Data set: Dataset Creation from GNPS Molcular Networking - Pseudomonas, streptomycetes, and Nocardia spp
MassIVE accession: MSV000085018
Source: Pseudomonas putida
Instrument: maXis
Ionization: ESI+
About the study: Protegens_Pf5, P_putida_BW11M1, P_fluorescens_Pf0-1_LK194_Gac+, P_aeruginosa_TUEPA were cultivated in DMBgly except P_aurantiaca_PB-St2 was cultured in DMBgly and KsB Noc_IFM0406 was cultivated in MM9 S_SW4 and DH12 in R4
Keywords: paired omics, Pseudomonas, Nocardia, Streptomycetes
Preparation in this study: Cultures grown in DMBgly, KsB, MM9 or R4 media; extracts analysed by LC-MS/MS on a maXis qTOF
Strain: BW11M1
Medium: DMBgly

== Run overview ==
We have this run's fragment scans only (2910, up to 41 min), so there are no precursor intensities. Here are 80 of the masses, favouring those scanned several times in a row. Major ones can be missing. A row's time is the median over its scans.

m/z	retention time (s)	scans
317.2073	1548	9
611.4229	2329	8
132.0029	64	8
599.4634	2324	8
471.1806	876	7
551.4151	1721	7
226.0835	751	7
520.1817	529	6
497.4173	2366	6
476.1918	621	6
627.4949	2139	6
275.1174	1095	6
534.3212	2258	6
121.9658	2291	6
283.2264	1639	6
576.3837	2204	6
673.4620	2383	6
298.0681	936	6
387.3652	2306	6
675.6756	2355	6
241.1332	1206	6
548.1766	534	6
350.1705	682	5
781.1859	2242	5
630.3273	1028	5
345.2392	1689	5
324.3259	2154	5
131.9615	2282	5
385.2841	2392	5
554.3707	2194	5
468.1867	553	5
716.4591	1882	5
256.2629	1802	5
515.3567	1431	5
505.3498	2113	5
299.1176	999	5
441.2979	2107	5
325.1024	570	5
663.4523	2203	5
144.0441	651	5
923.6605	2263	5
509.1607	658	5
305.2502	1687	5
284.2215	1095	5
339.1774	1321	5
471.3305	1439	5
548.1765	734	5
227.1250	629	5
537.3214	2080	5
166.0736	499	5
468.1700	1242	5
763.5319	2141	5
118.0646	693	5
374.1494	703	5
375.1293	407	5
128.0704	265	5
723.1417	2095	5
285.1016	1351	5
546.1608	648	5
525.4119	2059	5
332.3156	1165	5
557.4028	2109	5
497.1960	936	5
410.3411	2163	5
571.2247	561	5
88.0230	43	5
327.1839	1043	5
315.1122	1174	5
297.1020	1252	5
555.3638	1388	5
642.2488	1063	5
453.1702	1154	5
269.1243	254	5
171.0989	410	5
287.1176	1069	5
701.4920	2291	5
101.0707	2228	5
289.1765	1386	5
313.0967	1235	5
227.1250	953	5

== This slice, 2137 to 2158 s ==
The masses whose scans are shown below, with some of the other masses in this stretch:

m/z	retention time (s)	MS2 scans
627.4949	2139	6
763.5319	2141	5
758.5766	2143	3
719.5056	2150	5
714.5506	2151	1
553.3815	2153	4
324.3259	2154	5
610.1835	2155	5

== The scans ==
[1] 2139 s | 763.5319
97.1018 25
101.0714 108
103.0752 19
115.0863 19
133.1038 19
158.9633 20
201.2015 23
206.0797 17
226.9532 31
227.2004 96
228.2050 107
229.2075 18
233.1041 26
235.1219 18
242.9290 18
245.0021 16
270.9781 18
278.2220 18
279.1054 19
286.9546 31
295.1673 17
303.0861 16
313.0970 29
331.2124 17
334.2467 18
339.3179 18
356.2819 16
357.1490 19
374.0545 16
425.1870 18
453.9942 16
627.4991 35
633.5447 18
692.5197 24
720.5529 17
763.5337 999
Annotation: Ion formula C42H76NaO10+; adduct and structure open. Another ion of the same compound would help confirm this.

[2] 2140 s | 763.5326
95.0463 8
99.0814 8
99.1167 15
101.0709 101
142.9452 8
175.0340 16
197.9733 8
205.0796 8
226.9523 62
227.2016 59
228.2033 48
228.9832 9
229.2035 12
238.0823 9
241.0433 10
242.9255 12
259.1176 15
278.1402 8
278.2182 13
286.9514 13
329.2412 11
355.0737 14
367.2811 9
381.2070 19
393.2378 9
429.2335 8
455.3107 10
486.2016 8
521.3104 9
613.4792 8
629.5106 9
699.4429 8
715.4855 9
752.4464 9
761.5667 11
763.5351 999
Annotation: Ion formula C42H76NaO10+; adduct and structure open. Another ion of the same compound would help confirm this.

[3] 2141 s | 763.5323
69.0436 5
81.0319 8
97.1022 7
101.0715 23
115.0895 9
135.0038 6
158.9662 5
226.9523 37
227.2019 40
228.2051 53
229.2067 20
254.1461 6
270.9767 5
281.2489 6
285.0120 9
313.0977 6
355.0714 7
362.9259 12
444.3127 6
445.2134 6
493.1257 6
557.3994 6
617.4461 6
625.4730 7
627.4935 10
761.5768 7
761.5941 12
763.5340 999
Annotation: Ion formula C42H76NaO10+; adduct and structure open. Another ion of the same compound would help confirm this.

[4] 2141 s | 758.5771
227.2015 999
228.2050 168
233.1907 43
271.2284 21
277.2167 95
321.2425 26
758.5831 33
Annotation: Likely CCCCCCCCCCCC(=O)OCCOCCOCCOCCOCCOCCOCCOCCOc1ccc(CCCCCCCC)cc1 or a close isomer (C42H76O10, [M+NH4]+). Estimated probability 0.77. Likely class: Benzene and substituted derivatives.
Peak formulas, by exact mass: 227.2015: C14H27O2+ | 233.1907: C16H25O+ | 277.2167: C18H29O2+ | 758.5831: C42H80NO10+ (precursor)

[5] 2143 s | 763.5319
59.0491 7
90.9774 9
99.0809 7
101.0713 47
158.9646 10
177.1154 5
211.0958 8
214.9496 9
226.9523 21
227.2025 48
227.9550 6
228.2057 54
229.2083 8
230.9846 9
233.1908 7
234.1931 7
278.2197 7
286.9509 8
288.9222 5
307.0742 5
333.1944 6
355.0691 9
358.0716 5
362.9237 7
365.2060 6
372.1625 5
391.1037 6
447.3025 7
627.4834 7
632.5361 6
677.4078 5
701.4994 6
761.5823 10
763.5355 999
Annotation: Comes out with scan 4, and the two masses fit one molecule, C42H76O10, as [M+NH4]+ there and [M+Na]+ here. That would make the ion C42H76NaO10+.

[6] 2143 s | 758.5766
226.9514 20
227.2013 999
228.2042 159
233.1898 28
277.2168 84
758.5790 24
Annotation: Likely CCCCCCCCCCCC(=O)OCCOCCOCCOCCOCCOCCOCCOCCOc1ccc(CCCCCCCC)cc1 or a close isomer (C42H76O10, [M+NH4]+). Estimated probability 0.77. Likely class: Benzene and substituted derivatives.
Peak formulas, by exact mass: 227.2013: C14H27O2+ | 277.2168: C18H29O2+ | 758.5790: C42H80NO10+ (precursor)

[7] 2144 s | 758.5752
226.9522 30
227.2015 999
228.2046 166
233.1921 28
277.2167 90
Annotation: Likely CCCCCCCCCCCC(=O)OCCOCCOCCOCCOCCOCCOCCOCCOc1ccc(CCCCCCCC)cc1 or a close isomer (C42H76O10, [M+NH4]+). Estimated probability 0.77. Likely class: Benzene and substituted derivatives.
Peak formulas, by exact mass: 227.2015: C14H27O2+ | 277.2167: C18H29O2+

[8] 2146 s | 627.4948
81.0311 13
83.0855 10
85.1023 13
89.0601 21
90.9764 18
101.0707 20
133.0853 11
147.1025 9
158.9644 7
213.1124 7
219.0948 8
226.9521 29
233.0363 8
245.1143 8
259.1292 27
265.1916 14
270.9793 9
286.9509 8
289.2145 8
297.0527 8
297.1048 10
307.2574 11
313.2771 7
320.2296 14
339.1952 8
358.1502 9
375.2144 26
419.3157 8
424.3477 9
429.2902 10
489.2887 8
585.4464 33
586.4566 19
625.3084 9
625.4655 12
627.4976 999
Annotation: Best ion formula, uncertain: C35H67N2O7+. This spectrum alone may not be enough to confirm it. Estimated probability 0.50.
Peak formulas, by exact mass: 83.0855: C6H11+ | 85.1023: C6H13+ | 101.0707: C4H9N2O+ | 147.1025: C7H15O3+ | 213.1124: C11H17O4+ | 245.1143: C10H17N2O5+ | 259.1292: C11H19N2O5+ | 265.1916: C15H25N2O2+ | 313.2771: C22H35N+• | 339.1952: C22H27O3+ | 375.2144: C17H31N2O7+ | 585.4464: C32H61N2O7+ loss of C3H6 | 627.4976: C35H67N2O7+ (precursor)

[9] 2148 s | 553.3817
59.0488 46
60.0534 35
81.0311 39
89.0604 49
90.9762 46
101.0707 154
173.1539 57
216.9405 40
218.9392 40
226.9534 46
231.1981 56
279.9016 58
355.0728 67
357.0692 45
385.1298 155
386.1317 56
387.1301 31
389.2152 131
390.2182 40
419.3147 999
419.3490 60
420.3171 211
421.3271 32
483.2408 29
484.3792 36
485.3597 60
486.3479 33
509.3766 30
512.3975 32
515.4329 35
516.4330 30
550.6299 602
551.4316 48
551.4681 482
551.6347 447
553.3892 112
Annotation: By mass alone: 173.1539 C10H21O2+, 101.0707 C4H9N2O+.

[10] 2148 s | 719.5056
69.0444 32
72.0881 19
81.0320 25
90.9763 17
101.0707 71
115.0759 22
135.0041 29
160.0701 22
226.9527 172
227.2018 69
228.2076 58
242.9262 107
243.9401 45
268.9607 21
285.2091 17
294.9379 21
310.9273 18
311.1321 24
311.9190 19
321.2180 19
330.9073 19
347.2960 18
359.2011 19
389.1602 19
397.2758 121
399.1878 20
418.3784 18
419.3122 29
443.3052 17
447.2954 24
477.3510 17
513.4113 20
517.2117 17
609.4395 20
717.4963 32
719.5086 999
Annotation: Ion formula C40H72NaO9+; adduct and structure open. Another ion of the same compound would help confirm this.

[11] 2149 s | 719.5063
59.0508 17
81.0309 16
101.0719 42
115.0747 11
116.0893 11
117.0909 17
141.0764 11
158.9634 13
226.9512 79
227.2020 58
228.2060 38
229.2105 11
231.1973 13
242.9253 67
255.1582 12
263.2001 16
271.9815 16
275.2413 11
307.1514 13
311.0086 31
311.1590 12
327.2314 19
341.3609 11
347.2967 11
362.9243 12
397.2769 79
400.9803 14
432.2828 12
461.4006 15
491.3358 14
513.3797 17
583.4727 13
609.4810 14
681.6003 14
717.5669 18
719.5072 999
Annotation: Ion formula C40H72NaO9+; adduct and structure open. Another ion of the same compound would help confirm this.

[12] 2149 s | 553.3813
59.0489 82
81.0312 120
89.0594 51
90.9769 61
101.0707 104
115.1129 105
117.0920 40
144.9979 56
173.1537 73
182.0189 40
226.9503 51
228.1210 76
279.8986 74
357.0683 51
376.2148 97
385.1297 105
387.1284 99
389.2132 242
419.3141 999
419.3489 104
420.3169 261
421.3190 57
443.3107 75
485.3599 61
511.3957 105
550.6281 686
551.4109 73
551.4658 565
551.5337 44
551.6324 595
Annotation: By mass alone: 173.1537 C10H21O2+, 101.0707 C4H9N2O+, 89.0594 C4H9O2+, 59.0489 C3H7O+.

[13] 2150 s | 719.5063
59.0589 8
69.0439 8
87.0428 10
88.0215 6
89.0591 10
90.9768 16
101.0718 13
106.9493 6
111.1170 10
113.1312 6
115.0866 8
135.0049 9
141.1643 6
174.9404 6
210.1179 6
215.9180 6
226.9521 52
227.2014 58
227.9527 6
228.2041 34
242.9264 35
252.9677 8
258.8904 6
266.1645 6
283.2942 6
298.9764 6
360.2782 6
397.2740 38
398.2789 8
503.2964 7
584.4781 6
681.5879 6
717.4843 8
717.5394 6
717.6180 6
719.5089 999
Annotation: Ion formula C40H72NaO9+; adduct and structure open. Another ion of the same compound would help confirm this.

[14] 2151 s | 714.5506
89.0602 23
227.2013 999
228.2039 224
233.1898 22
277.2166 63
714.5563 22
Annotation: Likely CCCCCCCCCCCC(=O)OCCOCCOCCOCCOCCOCCOCCOc1ccc(CCCCCCCC)cc1 or a close isomer (C40H72O9, [M+NH4]+). Estimated probability 0.72. Likely class: Benzene and substituted derivatives.
Peak formulas, by exact mass: 227.2013: C14H27O2+ | 277.2166: C18H29O2+ | 714.5563: C40H76NO9+ (precursor)

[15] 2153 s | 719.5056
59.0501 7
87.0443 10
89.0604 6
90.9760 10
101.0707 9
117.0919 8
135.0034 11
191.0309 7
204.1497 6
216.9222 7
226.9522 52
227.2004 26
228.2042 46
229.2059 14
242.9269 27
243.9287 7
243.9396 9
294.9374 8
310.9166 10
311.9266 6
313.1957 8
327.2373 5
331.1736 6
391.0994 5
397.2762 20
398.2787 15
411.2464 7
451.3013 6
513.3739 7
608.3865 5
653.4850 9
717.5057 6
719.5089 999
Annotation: Elutes with scan 14, and the two masses fit one molecule, C40H72O9, as [M+NH4]+ there and [M+Na]+ here. That would make the ion C40H72NaO9+.

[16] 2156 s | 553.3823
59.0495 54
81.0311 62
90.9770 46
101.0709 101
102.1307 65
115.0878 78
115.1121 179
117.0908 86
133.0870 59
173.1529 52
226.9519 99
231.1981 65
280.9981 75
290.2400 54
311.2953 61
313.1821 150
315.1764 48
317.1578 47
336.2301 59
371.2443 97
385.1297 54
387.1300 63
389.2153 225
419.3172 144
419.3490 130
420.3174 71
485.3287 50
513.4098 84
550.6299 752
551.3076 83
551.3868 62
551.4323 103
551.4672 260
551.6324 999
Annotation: By mass alone: 115.1121 C7H15O+, 101.0709 C4H9N2O+, 59.0495 C3H7O+.

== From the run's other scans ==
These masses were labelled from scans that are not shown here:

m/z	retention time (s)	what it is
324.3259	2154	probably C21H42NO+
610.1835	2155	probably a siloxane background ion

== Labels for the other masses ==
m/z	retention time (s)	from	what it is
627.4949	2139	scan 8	tentatively C35H67N2O7+
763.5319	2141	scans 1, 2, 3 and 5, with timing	probably [M+Na]+ of the molecule that gives 758.5766 (C42H76O10), usually a lab contaminant
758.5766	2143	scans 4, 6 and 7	likely CCCCCCCCCCCC(=O)OCCOCCOCCOCCOCCOCCOCCOCCOc1ccc(CCCCCCCC)cc1 or an isomer, C42H76O10 [M+NH4]+, usually a lab contaminant
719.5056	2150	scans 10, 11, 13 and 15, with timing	probably [M+Na]+ of the molecule that gives 714.5506 (C40H72O9), usually a lab contaminant
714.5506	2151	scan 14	likely CCCCCCCCCCCC(=O)OCCOCCOCCOCCOCCOCCOCCOc1ccc(CCCCCCCC)cc1 or an isomer, C40H72O9 [M+NH4]+, usually a lab contaminant
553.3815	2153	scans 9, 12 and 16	unlabelled

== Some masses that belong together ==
- At 2143 s, 2 masses probably come from one molecule, likely CCCCCCCCCCCC(=O)OCCOCCOCCOCCOCCOCCOCCOCCOc1ccc(CCCCCCCC)cc1 or an isomer (C42H76O10), usually a lab contaminant: 758.5766 [M+NH4]+ and 763.5319 [M+Na]+.
- At 2151 s, 2 masses probably come from one molecule, likely CCCCCCCCCCCC(=O)OCCOCCOCCOCCOCCOCCOCCOc1ccc(CCCCCCCC)cc1 or an isomer (C40H72O9), usually a lab contaminant: 714.5506 [M+NH4]+ and 719.5056 [M+Na]+.